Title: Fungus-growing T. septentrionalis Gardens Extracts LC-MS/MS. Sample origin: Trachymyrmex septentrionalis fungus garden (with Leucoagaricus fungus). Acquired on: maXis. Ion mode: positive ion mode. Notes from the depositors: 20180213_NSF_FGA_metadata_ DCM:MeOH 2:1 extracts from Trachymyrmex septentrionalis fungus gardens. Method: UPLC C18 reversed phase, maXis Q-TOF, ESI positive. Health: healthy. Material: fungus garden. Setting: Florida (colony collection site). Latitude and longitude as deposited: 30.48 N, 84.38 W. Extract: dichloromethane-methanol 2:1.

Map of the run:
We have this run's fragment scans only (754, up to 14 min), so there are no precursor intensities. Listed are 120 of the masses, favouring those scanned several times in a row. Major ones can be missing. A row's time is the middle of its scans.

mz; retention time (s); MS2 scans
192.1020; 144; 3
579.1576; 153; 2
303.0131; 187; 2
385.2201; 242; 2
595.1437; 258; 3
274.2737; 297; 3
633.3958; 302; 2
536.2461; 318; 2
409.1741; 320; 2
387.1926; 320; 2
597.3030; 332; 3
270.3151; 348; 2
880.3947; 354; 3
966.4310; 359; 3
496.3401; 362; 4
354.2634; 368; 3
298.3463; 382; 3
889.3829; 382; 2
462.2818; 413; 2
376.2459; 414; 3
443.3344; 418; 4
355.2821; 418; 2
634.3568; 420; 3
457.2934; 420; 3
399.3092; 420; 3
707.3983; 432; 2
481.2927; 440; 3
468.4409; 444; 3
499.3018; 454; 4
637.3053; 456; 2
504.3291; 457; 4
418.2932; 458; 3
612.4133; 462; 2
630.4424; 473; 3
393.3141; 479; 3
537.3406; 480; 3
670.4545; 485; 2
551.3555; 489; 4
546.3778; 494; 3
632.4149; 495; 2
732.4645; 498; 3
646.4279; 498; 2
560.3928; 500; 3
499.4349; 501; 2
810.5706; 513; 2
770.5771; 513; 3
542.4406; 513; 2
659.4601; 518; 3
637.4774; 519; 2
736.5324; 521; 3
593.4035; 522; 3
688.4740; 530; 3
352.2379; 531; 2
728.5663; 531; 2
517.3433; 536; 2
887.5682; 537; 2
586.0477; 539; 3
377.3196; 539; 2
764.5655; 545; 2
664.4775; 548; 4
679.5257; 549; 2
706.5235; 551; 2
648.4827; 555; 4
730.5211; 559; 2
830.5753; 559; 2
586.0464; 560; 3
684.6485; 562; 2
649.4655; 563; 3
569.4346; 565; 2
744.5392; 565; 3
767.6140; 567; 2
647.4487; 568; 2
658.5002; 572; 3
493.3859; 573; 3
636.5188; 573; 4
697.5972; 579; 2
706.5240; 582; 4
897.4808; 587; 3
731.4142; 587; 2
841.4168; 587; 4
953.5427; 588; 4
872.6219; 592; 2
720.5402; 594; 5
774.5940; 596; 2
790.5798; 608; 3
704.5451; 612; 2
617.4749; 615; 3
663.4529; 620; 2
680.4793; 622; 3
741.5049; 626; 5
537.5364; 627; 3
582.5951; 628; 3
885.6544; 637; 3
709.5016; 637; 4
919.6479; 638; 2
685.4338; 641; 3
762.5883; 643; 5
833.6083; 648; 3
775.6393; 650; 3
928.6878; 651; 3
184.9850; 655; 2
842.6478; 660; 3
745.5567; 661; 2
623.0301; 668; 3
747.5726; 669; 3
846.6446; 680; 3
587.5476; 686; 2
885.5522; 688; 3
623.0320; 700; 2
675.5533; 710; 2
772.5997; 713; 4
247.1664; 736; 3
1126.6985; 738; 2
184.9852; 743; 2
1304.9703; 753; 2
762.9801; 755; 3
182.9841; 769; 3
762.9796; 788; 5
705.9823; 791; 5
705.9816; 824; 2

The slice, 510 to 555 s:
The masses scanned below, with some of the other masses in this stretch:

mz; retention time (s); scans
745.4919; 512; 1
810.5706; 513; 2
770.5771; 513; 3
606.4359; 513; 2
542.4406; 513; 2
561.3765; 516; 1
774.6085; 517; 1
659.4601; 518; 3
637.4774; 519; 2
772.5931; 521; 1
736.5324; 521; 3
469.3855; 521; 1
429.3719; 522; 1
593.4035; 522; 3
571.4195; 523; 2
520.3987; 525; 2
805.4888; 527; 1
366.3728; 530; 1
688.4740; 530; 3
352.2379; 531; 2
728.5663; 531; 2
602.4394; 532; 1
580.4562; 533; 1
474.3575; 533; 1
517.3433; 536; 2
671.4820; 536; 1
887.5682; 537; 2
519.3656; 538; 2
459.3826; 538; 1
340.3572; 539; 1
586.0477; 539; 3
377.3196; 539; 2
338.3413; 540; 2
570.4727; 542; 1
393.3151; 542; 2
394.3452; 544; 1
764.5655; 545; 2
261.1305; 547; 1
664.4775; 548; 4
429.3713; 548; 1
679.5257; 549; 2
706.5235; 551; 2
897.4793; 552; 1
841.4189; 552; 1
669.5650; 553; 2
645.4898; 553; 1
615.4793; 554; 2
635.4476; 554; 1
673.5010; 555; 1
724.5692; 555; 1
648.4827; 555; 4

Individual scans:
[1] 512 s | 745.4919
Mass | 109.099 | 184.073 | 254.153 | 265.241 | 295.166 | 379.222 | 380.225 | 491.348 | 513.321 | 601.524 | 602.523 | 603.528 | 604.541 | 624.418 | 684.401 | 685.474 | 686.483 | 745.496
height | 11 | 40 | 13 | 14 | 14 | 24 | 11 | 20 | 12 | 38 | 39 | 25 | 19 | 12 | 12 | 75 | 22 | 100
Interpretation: Precursor loses C2H4O2 to 685.474. No confident formula. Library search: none.

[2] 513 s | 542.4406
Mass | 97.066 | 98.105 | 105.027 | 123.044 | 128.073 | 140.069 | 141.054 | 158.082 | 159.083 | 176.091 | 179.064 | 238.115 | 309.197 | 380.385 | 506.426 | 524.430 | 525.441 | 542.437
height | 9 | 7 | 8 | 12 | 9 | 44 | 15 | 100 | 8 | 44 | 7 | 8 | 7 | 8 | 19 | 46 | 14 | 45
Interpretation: Precursor loses H2O to 524.430. Small ions: 97.066 C6H9O+. No confident formula. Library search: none.

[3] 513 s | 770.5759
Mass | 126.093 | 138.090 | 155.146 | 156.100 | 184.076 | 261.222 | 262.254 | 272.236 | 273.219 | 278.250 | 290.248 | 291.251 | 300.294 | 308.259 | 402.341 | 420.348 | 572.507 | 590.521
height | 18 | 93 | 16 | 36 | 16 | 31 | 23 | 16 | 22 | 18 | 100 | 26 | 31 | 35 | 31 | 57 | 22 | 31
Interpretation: Best ion formula, uncertain: C43H80NO10+.
Assigned peaks:
184.076 = C12H10NO+
261.222 = C18H29O+
262.254 = C18H32N+
272.236 = C19H30N+
273.219 = C19H29O+
278.250 = C18H32NO+
290.248 = C19H32NO+
308.259 = C19H34NO2+
420.348 = C26H46NO3+
572.507 = C37H66NO3+

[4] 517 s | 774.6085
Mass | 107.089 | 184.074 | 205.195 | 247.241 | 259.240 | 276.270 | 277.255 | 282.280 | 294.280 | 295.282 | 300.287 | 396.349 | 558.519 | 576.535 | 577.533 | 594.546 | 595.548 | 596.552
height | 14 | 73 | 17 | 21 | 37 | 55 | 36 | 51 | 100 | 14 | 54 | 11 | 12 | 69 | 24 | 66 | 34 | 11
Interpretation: Precursor loses C6H12O6 to 594.546. No confident formula. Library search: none.

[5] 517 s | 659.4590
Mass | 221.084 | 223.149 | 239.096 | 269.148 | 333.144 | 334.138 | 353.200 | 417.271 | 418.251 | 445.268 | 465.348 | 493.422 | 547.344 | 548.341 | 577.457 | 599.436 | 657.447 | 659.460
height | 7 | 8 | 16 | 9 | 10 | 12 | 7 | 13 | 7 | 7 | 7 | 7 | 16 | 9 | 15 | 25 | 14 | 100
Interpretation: Best ion formula, uncertain: C36H64N2NaO7+. The call may need more than this one scan.
Assigned peaks:
221.084 = C15H11NO+•
223.149 = C17H19+
239.096 = C15H13NO2+•
417.271 = C22H38N2NaO4+
445.268 = C23H38N2NaO5+
548.341 = C28H49N2NaO7+•
599.436 = C34H60N2NaO5+
659.460 = C36H64N2NaO7+ (precursor)

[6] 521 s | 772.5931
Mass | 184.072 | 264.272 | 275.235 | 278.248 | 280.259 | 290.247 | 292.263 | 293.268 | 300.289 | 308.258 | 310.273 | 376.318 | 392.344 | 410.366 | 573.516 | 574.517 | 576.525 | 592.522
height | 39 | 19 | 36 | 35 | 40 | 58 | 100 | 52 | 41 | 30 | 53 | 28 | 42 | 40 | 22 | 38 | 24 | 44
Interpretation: No confident formula. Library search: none.

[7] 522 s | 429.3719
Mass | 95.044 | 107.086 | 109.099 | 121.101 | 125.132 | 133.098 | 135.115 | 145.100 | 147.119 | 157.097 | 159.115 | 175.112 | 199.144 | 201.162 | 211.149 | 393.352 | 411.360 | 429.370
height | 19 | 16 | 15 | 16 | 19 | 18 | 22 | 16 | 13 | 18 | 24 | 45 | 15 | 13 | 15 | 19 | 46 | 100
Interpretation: The ion is C29H49O2+.

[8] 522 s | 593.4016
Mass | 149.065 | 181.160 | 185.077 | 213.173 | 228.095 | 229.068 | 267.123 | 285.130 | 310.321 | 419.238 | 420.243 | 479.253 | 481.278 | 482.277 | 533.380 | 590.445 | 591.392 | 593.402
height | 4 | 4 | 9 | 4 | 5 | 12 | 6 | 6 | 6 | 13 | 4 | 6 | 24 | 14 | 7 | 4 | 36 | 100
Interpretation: Best ion formula, uncertain: C32H58NaO8+.

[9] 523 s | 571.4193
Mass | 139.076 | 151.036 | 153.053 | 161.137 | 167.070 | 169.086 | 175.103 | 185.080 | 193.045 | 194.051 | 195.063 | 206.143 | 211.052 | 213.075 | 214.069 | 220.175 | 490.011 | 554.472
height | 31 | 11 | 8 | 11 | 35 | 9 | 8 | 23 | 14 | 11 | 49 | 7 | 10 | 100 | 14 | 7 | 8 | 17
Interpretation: Best ion formula, uncertain: C32H59O8+. This ion alone may not settle the call.
Assigned peaks:
139.076 = C8H11O2+
167.070 = C9H11O3+
169.086 = C9H13O3+
185.080 = C9H13O4+
213.075 = C10H13O5+

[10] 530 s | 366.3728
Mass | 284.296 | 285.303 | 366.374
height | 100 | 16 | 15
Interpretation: Likely N-cyclohexyloctadecanamide, CCCCCCCCCCCCCCCCCC(=O)NC1CCCCC1 or a close isomer (C24H47NO, [M+H]+).
Assigned peaks:
284.296 = C18H38NO+
366.374 = C24H48NO+ (precursor)

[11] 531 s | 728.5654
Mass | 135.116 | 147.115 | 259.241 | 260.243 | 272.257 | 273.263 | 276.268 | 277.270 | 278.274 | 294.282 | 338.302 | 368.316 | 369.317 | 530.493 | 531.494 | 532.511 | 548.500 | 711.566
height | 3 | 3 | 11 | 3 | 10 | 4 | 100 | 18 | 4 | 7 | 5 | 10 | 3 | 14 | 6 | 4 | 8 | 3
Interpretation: Lipid HexCer 35:2;O3 (C41H77NO9, [M+H]+); chains and positions are not fixed.
Assigned peaks:
259.241 = C19H31+
272.257 = C16H34NO2+
276.268 = C19H34N+
368.316 = C22H42NO3+
530.493 = C35H64NO2+
532.511 = C35H66NO2+
548.500 = C35H66NO3+

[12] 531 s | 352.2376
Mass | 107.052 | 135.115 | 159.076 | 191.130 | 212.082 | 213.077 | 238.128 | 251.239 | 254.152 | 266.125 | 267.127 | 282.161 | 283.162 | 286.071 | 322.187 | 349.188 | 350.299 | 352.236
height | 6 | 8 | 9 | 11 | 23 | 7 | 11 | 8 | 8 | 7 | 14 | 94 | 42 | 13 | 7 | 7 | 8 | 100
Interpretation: Likely CCC(C)(C)c1cc(-n2nc3ccccc3n2)c(O)c(C(C)(C)CC)c1 (C22H29N3O, [M+H]+).
Chance of each structure for C22H29N3O [M+H]+:
0.83 CCC(C)(C)c1cc(-n2nc3ccccc3n2)c(O)c(C(C)(C)CC)c1
0.17 none of these
Assigned peaks:
191.130 = C12H17NO+•
212.082 = C12H10N3O+
282.161 = C17H20N3O+
352.236 = C22H30N3O+ (precursor)

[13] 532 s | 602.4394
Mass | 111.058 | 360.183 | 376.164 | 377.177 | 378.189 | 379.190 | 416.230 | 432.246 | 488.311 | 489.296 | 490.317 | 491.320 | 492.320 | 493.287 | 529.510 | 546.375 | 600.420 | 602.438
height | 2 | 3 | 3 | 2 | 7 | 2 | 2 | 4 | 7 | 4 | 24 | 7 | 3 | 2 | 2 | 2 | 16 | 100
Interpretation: Best ion formula, uncertain: C34H61NNaO6+.
Assigned peaks:
378.189 = C18H29NNaO6+
432.246 = C23H37NaO6+•
488.311 = C27H45NaO6+•
490.317 = C26H45NNaO6+
546.375 = C30H53NNaO6+
602.438 = C34H61NNaO6+ (precursor)

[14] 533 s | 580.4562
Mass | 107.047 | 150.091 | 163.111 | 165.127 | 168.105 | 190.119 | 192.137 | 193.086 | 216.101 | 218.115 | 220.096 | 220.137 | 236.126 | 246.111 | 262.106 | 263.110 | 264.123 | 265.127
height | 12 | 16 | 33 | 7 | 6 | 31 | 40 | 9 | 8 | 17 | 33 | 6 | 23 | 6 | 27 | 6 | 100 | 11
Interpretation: Best ion formula, uncertain: C34H62NO6+. This ion alone may not settle the call.
Assigned peaks:
150.091 = C9H12NO+
163.111 = C11H15O+
165.127 = C11H17O+
193.086 = C11H13O3+
216.101 = C13H14NO2+
220.096 = C12H14NO3+
246.111 = C14H16NO3+
262.106 = C14H16NO4+
264.123 = C14H18NO4+

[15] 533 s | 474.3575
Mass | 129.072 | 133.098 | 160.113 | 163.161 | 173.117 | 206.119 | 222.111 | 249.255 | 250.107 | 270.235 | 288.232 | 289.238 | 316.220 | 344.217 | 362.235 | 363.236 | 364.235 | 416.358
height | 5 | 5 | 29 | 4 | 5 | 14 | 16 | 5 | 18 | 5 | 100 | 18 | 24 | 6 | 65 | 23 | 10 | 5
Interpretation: Best ion formula, uncertain: C29H48NO4+.
Assigned peaks:
160.113 = C11H14N+
173.117 = C9H17O3+
206.119 = C12H16NO2+
250.107 = C13H16NO4+
288.232 = C19H30NO+
362.235 = C21H32NO4+

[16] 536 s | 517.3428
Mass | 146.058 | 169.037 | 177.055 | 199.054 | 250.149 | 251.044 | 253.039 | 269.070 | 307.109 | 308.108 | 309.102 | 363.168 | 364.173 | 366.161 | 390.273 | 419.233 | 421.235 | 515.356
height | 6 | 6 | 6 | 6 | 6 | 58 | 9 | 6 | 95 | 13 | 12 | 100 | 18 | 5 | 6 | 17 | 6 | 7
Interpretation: Candidate ion formulas, none certain: C33H45N2O3+, score 0.13. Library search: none.

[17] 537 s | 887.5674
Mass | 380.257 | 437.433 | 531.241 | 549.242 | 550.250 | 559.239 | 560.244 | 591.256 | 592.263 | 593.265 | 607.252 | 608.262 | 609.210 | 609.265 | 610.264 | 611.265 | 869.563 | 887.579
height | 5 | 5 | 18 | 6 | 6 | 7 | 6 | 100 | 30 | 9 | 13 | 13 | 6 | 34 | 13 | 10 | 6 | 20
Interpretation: Best ion formula, uncertain: C55H75N4O6+.

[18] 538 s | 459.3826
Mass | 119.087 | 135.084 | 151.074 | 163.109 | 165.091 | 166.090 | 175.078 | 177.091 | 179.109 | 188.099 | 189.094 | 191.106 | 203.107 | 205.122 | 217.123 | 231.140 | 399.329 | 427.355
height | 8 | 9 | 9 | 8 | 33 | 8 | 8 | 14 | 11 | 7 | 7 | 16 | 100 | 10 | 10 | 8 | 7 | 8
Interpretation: Best ion formula, uncertain: C30H51O3+.
Assigned peaks:
165.091 = C10H13O2+
177.091 = C11H13O2+
191.106 = C12H15O2+
203.107 = C13H15O2+
205.122 = C13H17O2+
217.123 = C14H17O2+
231.140 = C15H19O2+
399.329 = C27H43O2+
427.355 = C29H47O2+

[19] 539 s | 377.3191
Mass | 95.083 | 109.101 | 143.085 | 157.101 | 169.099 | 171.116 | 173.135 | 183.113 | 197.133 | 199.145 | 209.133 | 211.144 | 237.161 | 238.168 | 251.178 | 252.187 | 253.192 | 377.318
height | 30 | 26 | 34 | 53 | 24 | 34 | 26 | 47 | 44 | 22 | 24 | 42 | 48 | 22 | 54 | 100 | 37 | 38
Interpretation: Best ion formula, uncertain: C28H41+.

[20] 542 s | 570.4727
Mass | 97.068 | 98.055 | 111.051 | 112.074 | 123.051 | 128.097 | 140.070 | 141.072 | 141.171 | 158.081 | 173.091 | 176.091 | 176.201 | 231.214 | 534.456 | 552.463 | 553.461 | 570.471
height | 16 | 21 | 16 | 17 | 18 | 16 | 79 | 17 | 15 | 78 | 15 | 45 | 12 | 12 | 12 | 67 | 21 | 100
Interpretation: Best ion formula, uncertain: C33H64NO6+.

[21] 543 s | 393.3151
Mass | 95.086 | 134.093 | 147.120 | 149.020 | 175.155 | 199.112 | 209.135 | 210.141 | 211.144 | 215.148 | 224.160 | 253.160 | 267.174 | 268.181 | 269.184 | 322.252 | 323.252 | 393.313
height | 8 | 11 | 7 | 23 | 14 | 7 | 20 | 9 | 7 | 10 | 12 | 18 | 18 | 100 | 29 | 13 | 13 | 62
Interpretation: Best ion formula, uncertain: C28H41O+.
Chance of each structure for C28H44O3 [M+H-2H2O]+:
0.19 Ergosterol peroxide, CC(C)C(C)C=CC(C)C1CCC2C1(C)CCC1C23C=CC2(CC(O)CCC12C)OO3
0.07 3beta,5alpha-dihydroxyergosta-7,22-dien-6-one, CC(C)C(C)C=CC(C)C1CCC2C3=CC(=O)C4(O)CC(O)CCC4(C)C3CCC21C
0.74 none of these
Assigned peaks:
95.086 = C7H11+
199.112 = C14H15O+
253.160 = C18H21O+
267.174 = C19H23O+
268.181 = C19H24O+•
393.313 = C28H41O+ (precursor)

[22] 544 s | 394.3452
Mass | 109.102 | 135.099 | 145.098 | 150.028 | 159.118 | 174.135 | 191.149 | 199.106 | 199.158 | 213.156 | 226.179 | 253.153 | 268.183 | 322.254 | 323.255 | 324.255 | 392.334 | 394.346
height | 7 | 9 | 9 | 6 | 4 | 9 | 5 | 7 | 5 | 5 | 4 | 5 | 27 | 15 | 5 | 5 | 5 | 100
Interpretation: Best ion formula, uncertain: C28H44N+. A better scan would help confirm this.

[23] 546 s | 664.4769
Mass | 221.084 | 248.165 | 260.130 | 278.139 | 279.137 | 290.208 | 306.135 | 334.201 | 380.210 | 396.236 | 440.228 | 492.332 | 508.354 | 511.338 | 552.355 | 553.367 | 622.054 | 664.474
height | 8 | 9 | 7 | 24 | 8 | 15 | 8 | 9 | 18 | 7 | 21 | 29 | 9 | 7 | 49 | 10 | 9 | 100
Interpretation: Best ion formula, uncertain: C38H66NO8+. A better scan would help confirm this.
Assigned peaks:
221.084 = C15H11NO+•
248.165 = C15H22NO2+
260.130 = C15H18NO3+
278.139 = C15H20NO4+
279.137 = C19H19O2+
306.135 = C16H20NO5+
334.201 = C19H28NO4+
380.210 = C20H30NO6+
396.236 = C21H34NO6+
440.228 = C22H34NO8+
492.332 = C28H46NO6+
552.355 = C30H50NO8+
664.474 = C38H66NO8+ (precursor)

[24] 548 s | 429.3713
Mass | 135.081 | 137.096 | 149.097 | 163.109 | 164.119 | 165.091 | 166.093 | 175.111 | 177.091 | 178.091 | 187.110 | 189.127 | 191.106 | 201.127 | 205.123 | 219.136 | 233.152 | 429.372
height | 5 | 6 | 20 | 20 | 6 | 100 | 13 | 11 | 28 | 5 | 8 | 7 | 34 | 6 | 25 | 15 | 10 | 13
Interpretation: Ion C29H49O2+, likely [M+H]+ of C29H48O2; structure open.
Assigned peaks:
135.081 = C9H11O+
137.096 = C9H13O+
149.097 = C10H13O+
165.091 = C10H13O2+
175.111 = C12H15O+
177.091 = C11H13O2+
187.110 = C13H15O+
189.127 = C13H17O+
191.106 = C12H15O2+
201.127 = C14H17O+
205.123 = C13H17O2+
233.152 = C15H21O2+
429.372 = C29H49O2+ (precursor)

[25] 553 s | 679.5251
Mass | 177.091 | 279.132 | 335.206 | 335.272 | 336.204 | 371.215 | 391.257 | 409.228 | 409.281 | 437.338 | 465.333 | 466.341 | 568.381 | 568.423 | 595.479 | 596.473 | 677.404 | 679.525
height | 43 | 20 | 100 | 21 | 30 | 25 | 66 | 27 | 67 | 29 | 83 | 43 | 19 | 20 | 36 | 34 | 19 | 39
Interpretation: Candidate ion formulas, none certain: C39H71N2O7+, score 0.08. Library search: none.

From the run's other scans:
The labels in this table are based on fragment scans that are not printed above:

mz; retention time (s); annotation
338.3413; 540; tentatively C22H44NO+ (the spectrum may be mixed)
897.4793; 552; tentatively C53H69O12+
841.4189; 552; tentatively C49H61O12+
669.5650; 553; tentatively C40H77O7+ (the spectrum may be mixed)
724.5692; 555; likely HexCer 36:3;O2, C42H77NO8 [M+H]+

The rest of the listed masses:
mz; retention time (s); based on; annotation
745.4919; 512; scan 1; unknown
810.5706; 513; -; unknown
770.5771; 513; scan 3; tentatively C43H80NO10+
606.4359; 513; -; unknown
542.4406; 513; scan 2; unknown
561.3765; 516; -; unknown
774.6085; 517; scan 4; unknown
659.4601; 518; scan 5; tentatively C36H64N2NaO7+
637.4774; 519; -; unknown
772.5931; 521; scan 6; unknown
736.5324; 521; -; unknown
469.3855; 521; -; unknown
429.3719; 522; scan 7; probably C29H49O2+
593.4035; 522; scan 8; tentatively C32H58NaO8+
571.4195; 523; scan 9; tentatively C32H59O8+
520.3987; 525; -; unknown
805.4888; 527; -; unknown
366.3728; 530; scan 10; likely N-cyclohexyloctadecanamide or an isomer, C24H47NO [M+H]+, usually a lab contaminant
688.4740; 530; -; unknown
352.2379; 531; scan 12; likely CCC(C)(C)c1cc(-n2nc3ccccc3n2)c(O)c(C(C)(C)CC)c1, C22H29N3O [M+H]+, usually a lab contaminant
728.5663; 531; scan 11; HexCer 35:2;O3, C41H77NO9 [M+H]+
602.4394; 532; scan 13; tentatively C34H61NNaO6+
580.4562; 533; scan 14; tentatively C34H62NO6+
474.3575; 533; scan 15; tentatively C29H48NO4+
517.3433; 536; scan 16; unknown
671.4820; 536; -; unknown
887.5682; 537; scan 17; tentatively C55H75N4O6+
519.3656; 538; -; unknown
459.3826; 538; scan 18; tentatively C30H51O3+
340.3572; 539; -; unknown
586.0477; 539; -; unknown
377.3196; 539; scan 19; tentatively C28H41+
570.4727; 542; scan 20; tentatively C33H64NO6+
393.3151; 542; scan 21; tentatively C28H41O+
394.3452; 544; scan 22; tentatively C28H44N+
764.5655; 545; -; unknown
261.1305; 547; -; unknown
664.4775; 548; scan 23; tentatively C38H66NO8+
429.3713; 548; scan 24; probably C29H48O2 [M+H]+
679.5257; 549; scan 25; unknown
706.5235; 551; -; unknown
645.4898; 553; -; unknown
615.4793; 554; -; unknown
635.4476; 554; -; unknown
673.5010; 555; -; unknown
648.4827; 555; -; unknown